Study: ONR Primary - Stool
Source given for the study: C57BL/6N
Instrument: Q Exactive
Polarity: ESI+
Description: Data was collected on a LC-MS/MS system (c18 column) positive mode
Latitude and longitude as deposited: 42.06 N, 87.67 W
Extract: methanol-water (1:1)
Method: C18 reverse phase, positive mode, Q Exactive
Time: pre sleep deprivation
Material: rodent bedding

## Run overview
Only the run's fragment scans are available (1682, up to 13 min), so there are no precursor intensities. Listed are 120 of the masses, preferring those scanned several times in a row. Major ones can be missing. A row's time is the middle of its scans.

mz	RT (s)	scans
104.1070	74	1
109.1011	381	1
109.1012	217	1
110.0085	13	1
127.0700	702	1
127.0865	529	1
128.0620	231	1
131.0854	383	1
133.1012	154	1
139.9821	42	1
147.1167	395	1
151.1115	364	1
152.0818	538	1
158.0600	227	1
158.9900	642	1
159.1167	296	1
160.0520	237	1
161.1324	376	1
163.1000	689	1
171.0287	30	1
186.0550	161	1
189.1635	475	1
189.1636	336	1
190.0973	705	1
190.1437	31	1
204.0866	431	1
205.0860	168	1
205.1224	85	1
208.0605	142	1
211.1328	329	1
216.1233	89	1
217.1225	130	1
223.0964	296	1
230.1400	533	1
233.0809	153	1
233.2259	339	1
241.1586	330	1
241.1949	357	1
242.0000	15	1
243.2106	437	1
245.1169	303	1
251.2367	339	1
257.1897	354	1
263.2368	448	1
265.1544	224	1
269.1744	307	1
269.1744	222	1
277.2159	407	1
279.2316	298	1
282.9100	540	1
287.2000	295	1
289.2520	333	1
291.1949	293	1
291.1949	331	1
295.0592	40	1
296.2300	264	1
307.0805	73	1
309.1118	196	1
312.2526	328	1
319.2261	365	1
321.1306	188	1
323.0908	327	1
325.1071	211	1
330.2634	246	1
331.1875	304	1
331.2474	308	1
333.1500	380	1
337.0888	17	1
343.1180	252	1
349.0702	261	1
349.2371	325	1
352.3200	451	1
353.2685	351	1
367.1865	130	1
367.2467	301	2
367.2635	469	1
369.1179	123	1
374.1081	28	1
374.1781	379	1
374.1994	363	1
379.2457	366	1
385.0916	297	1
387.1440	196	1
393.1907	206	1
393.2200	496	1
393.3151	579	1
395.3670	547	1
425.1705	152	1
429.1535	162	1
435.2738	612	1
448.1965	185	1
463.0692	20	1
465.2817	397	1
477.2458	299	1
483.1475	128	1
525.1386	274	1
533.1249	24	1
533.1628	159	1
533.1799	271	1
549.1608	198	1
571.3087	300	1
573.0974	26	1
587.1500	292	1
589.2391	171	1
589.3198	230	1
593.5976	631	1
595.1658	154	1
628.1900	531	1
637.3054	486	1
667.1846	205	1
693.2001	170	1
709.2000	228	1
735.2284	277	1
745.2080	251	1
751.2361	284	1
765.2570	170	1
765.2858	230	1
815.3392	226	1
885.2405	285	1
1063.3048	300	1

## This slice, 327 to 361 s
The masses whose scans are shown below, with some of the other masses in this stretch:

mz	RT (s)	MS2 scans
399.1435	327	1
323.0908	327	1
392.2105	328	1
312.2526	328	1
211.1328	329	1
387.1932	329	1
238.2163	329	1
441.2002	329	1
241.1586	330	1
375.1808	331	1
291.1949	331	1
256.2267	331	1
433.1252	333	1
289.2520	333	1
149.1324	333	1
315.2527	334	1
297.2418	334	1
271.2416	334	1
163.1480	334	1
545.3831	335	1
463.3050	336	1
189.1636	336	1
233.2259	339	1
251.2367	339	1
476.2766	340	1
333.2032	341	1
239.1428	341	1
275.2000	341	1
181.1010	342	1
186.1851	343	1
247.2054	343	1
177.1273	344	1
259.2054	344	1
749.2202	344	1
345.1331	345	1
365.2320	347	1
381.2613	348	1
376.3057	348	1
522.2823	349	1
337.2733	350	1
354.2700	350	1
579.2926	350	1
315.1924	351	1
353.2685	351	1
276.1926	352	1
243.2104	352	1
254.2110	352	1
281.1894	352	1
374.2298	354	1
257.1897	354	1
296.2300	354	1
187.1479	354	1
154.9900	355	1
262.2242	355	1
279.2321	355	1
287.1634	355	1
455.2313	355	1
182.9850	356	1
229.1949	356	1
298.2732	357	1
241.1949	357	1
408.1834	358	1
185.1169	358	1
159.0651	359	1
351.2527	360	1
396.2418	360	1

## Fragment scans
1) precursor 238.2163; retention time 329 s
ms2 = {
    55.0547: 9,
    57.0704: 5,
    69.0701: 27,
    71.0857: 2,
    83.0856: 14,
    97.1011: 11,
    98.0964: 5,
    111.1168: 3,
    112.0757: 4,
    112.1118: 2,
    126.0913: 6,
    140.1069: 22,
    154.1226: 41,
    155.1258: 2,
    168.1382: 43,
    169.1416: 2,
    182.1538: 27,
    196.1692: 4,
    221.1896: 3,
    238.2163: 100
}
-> Composition C15H28NO+; not identified further.
Annotated peaks: 238.2163 = C15H28NO+ (precursor); 221.1896 = C15H25O+ (loss of NH3); 196.1692 = C12H22NO+ (loss of C3H6); 182.1538 = C11H20NO+ (loss of C4H8); 168.1382 = C10H18NO+ (loss of C5H10); 154.1226 = C9H16NO+ (loss of C6H12); 140.1069 = C8H14NO+ (loss of C7H14); 126.0913 = C7H12NO+; 112.1118 = C7H14N+; 112.0757 = C6H10NO+; 111.1168 = C8H15+; 98.0964 = C6H12N+; 97.1011 = C7H13+; 83.0856 = C6H11+; 71.0857 = C5H11+; 69.0701 = C5H9+; 57.0704 = C4H9+; 55.0547 = C4H7+

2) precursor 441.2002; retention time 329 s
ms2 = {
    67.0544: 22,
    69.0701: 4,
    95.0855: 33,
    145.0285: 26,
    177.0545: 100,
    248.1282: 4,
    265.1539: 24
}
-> Ion C24H29N2O6+, likely [M+H]+ of C24H28N2O6; structure open. Class: Cinnamic acids and derivatives.
Annotated peaks: 265.1539 = C14H21N2O3+; 248.1282 = C14H18NO3+; 177.0545 = C10H9O3+; 145.0285 = C9H5O2+; 95.0855 = C7H11+; 69.0701 = C5H9+; 67.0544 = C5H7+

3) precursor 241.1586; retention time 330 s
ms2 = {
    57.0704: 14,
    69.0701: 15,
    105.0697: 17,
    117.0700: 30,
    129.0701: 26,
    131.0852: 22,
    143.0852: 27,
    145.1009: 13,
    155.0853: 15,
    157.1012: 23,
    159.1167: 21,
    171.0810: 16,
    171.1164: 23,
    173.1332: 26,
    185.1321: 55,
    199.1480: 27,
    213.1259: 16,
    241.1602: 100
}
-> Composition C17H21O+; not identified further.
Annotated peaks: 241.1602 = C17H21O+ (precursor); 199.1480 = C15H19+ (loss of C2H2O); 185.1321 = C14H17+ (loss of C3H4O); 173.1332 = C13H17+ (loss of C4H4O); 171.1164 = C13H15+ (loss of C4H6O); 171.0810 = C12H11O+ (loss of C5H10); 159.1167 = C12H15+ (loss of C5H6O); 157.1012 = C12H13+ (loss of C5H8O); 155.0853 = C12H11+ (loss of C5H10O); 145.1009 = C11H13+ (loss of C6H8O); 143.0852 = C11H11+ (loss of C6H10O); 131.0852 = C10H11+; 129.0701 = C10H9+; 117.0700 = C9H9+; 105.0697 = C8H9+; 69.0701 = C5H9+; 57.0704 = C4H9+

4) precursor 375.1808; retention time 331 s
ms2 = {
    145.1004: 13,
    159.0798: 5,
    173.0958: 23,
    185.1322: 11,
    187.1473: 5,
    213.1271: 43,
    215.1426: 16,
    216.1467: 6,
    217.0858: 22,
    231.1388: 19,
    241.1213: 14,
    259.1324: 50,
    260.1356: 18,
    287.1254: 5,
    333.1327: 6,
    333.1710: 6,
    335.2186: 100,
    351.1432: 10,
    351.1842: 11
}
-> Tentative composition C21H27O6+. A better scan would help confirm this.
Annotated peaks: 333.1327 = C18H21O6+ (loss of C3H6); 259.1324 = C16H19O3+; 241.1213 = C16H17O2+; 231.1388 = C15H19O2+; 217.0858 = C13H13O3+; 215.1426 = C15H19O+; 213.1271 = C15H17O+; 187.1473 = C14H19+; 185.1322 = C14H17+; 173.0958 = C12H13O+; 159.0798 = C11H11O+; 145.1004 = C11H13+

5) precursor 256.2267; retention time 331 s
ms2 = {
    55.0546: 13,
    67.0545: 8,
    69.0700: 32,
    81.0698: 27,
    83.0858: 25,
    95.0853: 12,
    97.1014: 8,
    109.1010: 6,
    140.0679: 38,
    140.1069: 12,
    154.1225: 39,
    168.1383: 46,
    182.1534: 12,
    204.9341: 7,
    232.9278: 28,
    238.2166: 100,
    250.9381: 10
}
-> Ion C15H30NO2+, likely [M+H]+ of C15H29NO2; structure open.
Annotated peaks: 238.2166 = C15H28NO+ (loss of H2O); 182.1534 = C11H20NO+ (loss of C4H10O); 168.1383 = C10H18NO+ (loss of C5H12O); 154.1225 = C9H16NO+; 140.1069 = C8H14NO+; 109.1010 = C8H13+; 97.1014 = C7H13+; 95.0853 = C7H11+; 83.0858 = C6H11+; 81.0698 = C6H9+; 69.0700 = C5H9+; 67.0545 = C5H7+; 55.0546 = C4H7+

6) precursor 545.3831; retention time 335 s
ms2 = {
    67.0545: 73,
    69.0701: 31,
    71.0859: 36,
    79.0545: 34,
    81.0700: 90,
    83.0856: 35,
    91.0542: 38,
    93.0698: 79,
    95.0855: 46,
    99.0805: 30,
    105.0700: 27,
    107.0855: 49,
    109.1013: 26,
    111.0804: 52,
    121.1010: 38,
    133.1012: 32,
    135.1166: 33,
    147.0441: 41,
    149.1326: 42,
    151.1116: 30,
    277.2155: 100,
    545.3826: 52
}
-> Composition C33H53O6+; not identified further.
Annotated peaks: 545.3826 = C33H53O6+ (precursor); 277.2155 = C18H29O2+; 151.1116 = C10H15O+; 149.1326 = C11H17+; 147.0441 = C9H7O2+; 135.1166 = C10H15+; 133.1012 = C10H13+; 121.1010 = C9H13+; 111.0804 = C7H11O+; 109.1013 = C8H13+; 107.0855 = C8H11+; 105.0700 = C8H9+; 99.0805 = C6H11O+; 95.0855 = C7H11+; 93.0698 = C7H9+; 91.0542 = C7H7+; 83.0856 = C6H11+; 81.0700 = C6H9+; 79.0545 = C6H7+; 71.0859 = C5H11+; 69.0701 = C5H9+; 67.0545 = C5H7+

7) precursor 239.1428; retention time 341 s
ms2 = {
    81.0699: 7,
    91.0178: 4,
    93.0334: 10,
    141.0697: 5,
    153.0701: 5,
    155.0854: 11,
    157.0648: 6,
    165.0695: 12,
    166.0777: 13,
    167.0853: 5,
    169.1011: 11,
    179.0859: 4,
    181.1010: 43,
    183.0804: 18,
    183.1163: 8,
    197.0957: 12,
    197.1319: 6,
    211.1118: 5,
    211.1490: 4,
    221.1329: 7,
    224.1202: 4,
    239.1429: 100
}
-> Composition C17H19O+; not identified further.
Annotated peaks: 239.1429 = C17H19O+ (precursor); 224.1202 = C16H16O+•; 221.1329 = C17H17+ (loss of H2O); 211.1490 = C16H19+ (loss of CO); 211.1118 = C15H15O+ (loss of C2H4); 197.1319 = C15H17+ (loss of C2H2O); 197.0957 = C14H13O+ (loss of C3H6); 183.1163 = C14H15+ (loss of C3H4O); 183.0804 = C13H11O+ (loss of C4H8); 181.1010 = C14H13+ (loss of C3H6O); 179.0859 = C14H11+ (loss of C3H8O); 169.1011 = C13H13+ (loss of C4H6O); 167.0853 = C13H11+ (loss of C4H8O); 166.0777 = C13H10+•; 165.0695 = C13H9+ (loss of C4H10O); 157.0648 = C11H9O+ (loss of C6H10); 155.0854 = C12H11+ (loss of C5H8O); 153.0701 = C12H9+ (loss of C5H10O); 141.0697 = C11H9+ (loss of C6H10O); 93.0334 = C6H5O+; 81.0699 = C6H9+

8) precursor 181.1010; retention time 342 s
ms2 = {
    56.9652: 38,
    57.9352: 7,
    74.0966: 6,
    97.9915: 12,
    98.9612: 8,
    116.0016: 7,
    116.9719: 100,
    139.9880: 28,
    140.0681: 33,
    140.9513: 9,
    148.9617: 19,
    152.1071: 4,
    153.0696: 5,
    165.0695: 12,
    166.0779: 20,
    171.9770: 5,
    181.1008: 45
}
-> Composition C14H13+; not identified further. Possibly formed in the source. Much of the strong signal is not assigned to this ion.

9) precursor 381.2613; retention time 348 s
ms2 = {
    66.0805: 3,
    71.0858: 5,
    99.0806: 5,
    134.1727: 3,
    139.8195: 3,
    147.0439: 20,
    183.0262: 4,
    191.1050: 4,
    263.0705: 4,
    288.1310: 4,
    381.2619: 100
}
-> Composition C20H38NaO5+; not identified further. This ion alone may not settle the call.

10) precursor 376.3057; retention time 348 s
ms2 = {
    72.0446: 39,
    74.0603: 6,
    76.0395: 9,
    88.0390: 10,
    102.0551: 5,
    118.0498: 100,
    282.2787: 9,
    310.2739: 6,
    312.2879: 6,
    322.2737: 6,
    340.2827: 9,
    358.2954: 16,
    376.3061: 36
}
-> Ion C20H42NO5+, likely [M+H]+ of C20H41NO5; structure open. Class: Carboxylic acids and derivatives.
Annotated peaks: 376.3061 = C20H42NO5+ (precursor); 358.2954 = C20H40NO4+ (loss of H2O); 322.2737 = C20H36NO2+ (loss of 3 H2O); 310.2739 = C19H36NO2+; 282.2787 = C18H36NO+ (loss of C2H6O4); 118.0498 = C4H8NO3+; 102.0551 = C4H8NO2+; 88.0390 = C3H6NO2+; 76.0395 = C2H6NO2+; 74.0603 = C3H8NO+; 72.0446 = C3H6NO+
Possible structures for C20H41NO5 [M+H]+ (probability): 0.19 CCCCCCCCCCCCCCC(O)C(O)C(CO)NCC(=O)O (in silico); 0.81 something else

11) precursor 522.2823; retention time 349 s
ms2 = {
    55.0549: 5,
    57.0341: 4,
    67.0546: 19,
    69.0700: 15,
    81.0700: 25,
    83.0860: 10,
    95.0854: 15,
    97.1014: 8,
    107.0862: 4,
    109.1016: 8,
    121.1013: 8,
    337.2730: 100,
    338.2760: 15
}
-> Composition C24H45NO9P+; not identified further. Class: Glycerophospholipids.
Annotated peaks: 337.2730 = C21H37O3+; 121.1013 = C9H13+; 109.1016 = C8H13+; 107.0862 = C8H11+; 97.1014 = C7H13+; 95.0854 = C7H11+; 83.0860 = C6H11+; 81.0700 = C6H9+; 69.0700 = C5H9+; 67.0546 = C5H7+; 57.0341 = C3H5O+; 55.0549 = C4H7+

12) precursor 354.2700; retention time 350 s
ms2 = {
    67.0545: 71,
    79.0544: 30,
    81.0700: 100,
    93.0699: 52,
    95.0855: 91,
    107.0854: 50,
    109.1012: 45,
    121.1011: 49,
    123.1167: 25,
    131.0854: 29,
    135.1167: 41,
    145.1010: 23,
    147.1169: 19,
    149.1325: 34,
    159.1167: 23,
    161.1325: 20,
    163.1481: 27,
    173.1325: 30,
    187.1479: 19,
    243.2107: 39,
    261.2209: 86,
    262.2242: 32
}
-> Fragments with one fitting formula: 149.1325 C11H17+, 147.1169 C11H15+, 145.1010 C11H13+, 135.1167 C10H15+, 131.0854 C10H11+, 123.1167 C9H15+, 121.1011 C9H13+, 109.1012 C8H13+, 107.0854 C8H11+, 95.0855 C7H11+, 93.0699 C7H9+, 81.0700 C6H9+, 79.0544 C6H7+, 67.0545 C5H7+.

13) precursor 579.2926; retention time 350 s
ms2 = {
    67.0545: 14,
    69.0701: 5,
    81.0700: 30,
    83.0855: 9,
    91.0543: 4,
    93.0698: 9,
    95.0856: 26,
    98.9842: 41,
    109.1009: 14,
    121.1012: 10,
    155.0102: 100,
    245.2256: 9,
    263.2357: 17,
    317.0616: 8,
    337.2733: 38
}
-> Tentative composition C27H48O11P+. Class: Glycerophospholipids.
Annotated peaks: 337.2733 = C21H37O3+; 245.2256 = C18H29+; 155.0102 = C3H8O5P+; 121.1012 = C9H13+; 109.1009 = C8H13+; 98.9842 = H4O4P+; 95.0856 = C7H11+; 93.0698 = C7H9+; 91.0543 = C7H7+; 83.0855 = C6H11+; 81.0700 = C6H9+; 69.0701 = C5H9+; 67.0545 = C5H7+

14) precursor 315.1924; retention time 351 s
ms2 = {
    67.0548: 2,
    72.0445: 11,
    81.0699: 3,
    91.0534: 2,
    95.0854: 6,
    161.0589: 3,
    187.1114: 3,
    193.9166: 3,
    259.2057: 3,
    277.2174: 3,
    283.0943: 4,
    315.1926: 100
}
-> Composition C18H28NaO3+; not identified further. This ion alone may not settle the call.
Annotated peaks: 315.1926 = C18H28NaO3+ (precursor); 187.1114 = C13H15O+; 161.0589 = C10H9O2+; 95.0854 = C7H11+; 91.0534 = C7H7+; 81.0699 = C6H9+; 67.0548 = C5H7+

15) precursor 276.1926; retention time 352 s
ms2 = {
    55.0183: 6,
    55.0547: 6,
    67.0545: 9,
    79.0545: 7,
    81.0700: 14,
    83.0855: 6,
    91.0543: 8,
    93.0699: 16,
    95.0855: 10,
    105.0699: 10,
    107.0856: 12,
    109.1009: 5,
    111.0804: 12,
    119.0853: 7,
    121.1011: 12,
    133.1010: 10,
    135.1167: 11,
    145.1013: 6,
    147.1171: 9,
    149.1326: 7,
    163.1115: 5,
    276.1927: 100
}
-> Composition C15H27NNaO2+; not identified further. This ion alone may not settle the call.
Annotated peaks: 276.1927 = C15H27NNaO2+ (precursor); 163.1115 = C11H15O+; 149.1326 = C11H17+; 147.1171 = C11H15+; 145.1013 = C11H13+; 135.1167 = C10H15+; 133.1010 = C10H13+; 121.1011 = C9H13+; 119.0853 = C9H11+; 111.0804 = C7H11O+; 109.1009 = C8H13+; 107.0856 = C8H11+; 105.0699 = C8H9+; 95.0855 = C7H11+; 93.0699 = C7H9+; 91.0543 = C7H7+; 83.0855 = C6H11+; 81.0700 = C6H9+; 79.0545 = C6H7+; 67.0545 = C5H7+; 55.0547 = C4H7+; 55.0183 = C3H3O+

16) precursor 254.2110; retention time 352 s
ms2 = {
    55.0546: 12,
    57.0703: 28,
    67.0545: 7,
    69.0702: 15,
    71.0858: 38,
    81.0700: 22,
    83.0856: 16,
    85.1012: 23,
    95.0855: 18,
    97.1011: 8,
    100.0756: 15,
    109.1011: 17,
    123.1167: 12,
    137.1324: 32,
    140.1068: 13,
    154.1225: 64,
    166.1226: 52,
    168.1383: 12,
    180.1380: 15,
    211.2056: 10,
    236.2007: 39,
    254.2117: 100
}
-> Composition C15H28NO2+; not identified further.
Annotated peaks: 254.2117 = C15H28NO2+ (precursor); 236.2007 = C15H26NO+ (loss of H2O); 211.2056 = C14H27O+ (loss of HNCO); 180.1380 = C11H18NO+ (loss of C4H10O); 168.1383 = C10H18NO+ (loss of C5H10O); 166.1226 = C10H16NO+ (loss of C5H12O); 154.1225 = C9H16NO+; 140.1068 = C8H14NO+; 137.1324 = C10H17+; 123.1167 = C9H15+; 109.1011 = C8H13+; 100.0756 = C5H10NO+; 97.1011 = C7H13+; 95.0855 = C7H11+; 85.1012 = C6H13+; 83.0856 = C6H11+; 81.0700 = C6H9+; 71.0858 = C5H11+; 69.0702 = C5H9+; 67.0545 = C5H7+; 57.0703 = C4H9+; 55.0546 = C4H7+

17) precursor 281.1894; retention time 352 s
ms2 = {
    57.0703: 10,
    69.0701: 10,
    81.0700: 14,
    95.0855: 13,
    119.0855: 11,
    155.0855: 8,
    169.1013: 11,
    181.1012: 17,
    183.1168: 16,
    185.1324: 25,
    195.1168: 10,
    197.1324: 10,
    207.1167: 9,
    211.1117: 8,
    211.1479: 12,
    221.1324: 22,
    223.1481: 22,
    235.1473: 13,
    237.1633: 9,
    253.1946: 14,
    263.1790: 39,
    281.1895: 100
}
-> Composition C20H25O+; not identified further.
Annotated peaks: 281.1895 = C20H25O+ (precursor); 263.1790 = C20H23+ (loss of H2O); 253.1946 = C19H25+ (loss of CO); 237.1633 = C18H21+ (loss of C2H4O); 235.1473 = C18H19+ (loss of C2H6O); 223.1481 = C17H19+ (loss of C3H6O); 221.1324 = C17H17+ (loss of C3H8O); 211.1479 = C16H19+ (loss of C4H6O); 211.1117 = C15H15O+ (loss of C5H10); 207.1167 = C16H15+ (loss of C4H10O); 197.1324 = C15H17+ (loss of C5H8O); 195.1168 = C15H15+ (loss of C5H10O); 185.1324 = C14H17+ (loss of C6H8O); 183.1168 = C14H15+ (loss of C6H10O); 181.1012 = C14H13+; 169.1013 = C13H13+; 155.0855 = C12H11+; 119.0855 = C9H11+; 95.0855 = C7H11+; 81.0700 = C6H9+; 69.0701 = C5H9+; 57.0703 = C4H9+

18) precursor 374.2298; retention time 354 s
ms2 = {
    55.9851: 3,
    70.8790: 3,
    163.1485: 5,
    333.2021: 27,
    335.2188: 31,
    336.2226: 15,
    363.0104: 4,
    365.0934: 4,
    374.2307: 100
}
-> Tentative composition C20H33NNaO4+. A better scan would help confirm this.

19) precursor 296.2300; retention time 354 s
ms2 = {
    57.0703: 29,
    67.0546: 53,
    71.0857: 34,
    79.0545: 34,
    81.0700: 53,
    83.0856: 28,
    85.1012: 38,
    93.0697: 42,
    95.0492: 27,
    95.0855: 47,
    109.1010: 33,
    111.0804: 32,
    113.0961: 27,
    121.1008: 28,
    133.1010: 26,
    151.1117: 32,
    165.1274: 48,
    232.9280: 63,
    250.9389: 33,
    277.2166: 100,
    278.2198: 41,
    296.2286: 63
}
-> Tentatively the lipid FA 18:3;O (C18H30O3, [M+H]+). What was isolated is the M+1 isotope of that ion.

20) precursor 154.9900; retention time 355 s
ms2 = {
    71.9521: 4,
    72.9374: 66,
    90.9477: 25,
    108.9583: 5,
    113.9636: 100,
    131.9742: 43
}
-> Likely inorganic or metal-containing ion.

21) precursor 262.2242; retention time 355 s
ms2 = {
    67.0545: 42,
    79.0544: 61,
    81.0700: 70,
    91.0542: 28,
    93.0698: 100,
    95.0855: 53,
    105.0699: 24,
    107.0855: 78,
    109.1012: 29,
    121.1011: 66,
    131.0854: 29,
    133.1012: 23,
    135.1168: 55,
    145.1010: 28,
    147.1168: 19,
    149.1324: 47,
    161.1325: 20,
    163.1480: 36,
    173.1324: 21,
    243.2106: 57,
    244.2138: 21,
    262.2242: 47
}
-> Ion C18H29O+, likely [M+H-H2O]+ of C18H30O2; structure open. What was isolated is the M+1 isotope of that ion.

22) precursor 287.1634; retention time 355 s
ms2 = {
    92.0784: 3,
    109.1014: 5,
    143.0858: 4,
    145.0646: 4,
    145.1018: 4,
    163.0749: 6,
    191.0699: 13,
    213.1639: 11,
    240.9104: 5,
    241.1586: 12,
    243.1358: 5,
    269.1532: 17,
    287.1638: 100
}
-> Composition C18H23O3+; not identified further.
Annotated peaks: 287.1638 = C18H23O3+ (precursor); 269.1532 = C18H21O2+ (loss of H2O); 241.1586 = C17H21O+ (loss of CH2O2); 213.1639 = C16H21+ (loss of C2H2O3); 191.0699 = C11H11O3+ (loss of C7H12); 163.0749 = C10H11O2+; 145.1018 = C11H13+; 145.0646 = C10H9O+; 143.0858 = C11H11+; 109.1014 = C8H13+

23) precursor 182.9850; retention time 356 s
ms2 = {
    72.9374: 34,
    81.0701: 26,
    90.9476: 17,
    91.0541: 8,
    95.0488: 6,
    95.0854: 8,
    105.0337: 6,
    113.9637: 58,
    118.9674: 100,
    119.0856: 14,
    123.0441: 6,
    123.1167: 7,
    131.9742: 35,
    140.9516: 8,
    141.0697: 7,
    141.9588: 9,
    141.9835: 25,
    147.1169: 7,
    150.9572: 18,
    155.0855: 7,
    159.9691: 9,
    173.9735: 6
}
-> Likely inorganic or metal-containing ion.

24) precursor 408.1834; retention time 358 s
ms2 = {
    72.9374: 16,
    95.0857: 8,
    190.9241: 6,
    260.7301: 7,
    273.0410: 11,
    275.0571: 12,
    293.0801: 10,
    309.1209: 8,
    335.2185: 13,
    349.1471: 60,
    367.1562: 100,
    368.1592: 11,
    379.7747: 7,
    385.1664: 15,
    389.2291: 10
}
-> Fragments with one fitting formula: 95.0857 C7H11+. Candidate ion formulas, none certain: C24H27ClN3O+, score 0.08.

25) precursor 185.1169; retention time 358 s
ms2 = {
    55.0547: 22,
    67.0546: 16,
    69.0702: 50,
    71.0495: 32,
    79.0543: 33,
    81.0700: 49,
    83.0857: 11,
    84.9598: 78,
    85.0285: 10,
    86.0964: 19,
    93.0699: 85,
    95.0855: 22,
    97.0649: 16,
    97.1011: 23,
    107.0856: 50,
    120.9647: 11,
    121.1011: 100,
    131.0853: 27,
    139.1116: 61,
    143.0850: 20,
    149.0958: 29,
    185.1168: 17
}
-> Neutral losses: 2 H2O to 149.0958, CH2O2 to 139.1116, 3 H2O to 131.0853, CH2O2 + H2O to 121.1011. Fragments with one fitting formula: 139.1116 C9H15O+, 121.1011 C9H13+, 107.0856 C8H11+, 97.1011 C7H13+, 97.0649 C6H9O+, 95.0855 C7H11+, 93.0699 C7H9+, 85.0285 C4H5O2+, 83.0857 C6H11+, 81.0700 C6H9+, 79.0543 C6H7+, 71.0495 C4H7O+, 69.0702 C5H9+, 67.0546 C5H7+, 55.0547 C4H7+.

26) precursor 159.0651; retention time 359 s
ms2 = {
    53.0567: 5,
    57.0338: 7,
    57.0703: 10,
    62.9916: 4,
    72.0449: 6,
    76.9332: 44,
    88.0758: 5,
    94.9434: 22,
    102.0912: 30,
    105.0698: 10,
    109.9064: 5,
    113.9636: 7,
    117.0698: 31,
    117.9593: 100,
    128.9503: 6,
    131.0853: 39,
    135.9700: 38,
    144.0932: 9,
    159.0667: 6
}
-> Likely inorganic or metal-containing ion. A better scan would help confirm this.

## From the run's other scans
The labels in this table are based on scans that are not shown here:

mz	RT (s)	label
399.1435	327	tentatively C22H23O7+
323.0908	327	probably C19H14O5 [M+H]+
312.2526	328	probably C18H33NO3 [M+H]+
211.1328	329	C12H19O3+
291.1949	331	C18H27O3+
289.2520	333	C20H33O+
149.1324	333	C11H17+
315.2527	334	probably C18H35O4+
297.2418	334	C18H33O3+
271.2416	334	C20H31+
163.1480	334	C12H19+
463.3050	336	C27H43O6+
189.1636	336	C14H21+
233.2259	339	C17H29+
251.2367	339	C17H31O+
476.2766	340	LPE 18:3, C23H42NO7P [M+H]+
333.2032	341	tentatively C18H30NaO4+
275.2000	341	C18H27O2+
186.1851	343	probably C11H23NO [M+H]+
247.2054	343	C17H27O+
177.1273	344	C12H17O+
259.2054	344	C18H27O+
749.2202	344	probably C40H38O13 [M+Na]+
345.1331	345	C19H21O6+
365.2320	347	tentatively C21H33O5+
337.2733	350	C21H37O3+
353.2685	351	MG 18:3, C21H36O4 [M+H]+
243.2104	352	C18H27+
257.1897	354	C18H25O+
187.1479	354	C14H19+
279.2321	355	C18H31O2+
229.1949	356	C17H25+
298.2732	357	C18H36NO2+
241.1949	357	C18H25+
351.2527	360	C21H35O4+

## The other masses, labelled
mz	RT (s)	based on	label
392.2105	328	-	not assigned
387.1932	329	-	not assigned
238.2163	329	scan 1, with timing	probably [M+H-H2O]+ of the molecule that gives 256.2267 (C15H29NO2)
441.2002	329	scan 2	probably C24H28N2O6 [M+H]+
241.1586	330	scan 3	C17H21O+
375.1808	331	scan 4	tentatively C21H27O6+
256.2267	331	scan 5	probably C15H29NO2 [M+H]+
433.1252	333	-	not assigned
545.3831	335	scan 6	C33H53O6+
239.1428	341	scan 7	C17H19O+
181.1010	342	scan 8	probably C14H13+ (the spectrum may be mixed)
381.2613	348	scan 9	probably C20H38NaO5+
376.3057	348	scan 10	probably C20H41NO5 [M+H]+
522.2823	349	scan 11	C24H45NO9P+
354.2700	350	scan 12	not assigned
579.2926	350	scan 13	tentatively C27H48O11P+
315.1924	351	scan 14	probably C18H28NaO3+
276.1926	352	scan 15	probably C15H27NNaO2+
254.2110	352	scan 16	C15H28NO2+
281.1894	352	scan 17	C20H25O+
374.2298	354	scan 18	tentatively C20H33NNaO4+
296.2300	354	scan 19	perhaps an isotope peak of C18H31O3+
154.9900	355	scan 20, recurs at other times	probably an inorganic or metal-containing ion (perhaps background, or a peak's tail)
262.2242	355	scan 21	perhaps an isotope peak of C18H29O+
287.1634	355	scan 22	C18H23O3+
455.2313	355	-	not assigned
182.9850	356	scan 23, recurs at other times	probably an inorganic or metal-containing ion (perhaps background, or a peak's tail)
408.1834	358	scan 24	not assigned
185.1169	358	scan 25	not assigned
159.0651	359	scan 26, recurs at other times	probably an inorganic or metal-containing ion (perhaps background, or a peak's tail)
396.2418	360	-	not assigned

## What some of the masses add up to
- At 331 s, 2 masses probably come from one molecule, C15H29NO2: 256.2267 [M+H]+ and 238.2163 [M+H-H2O]+.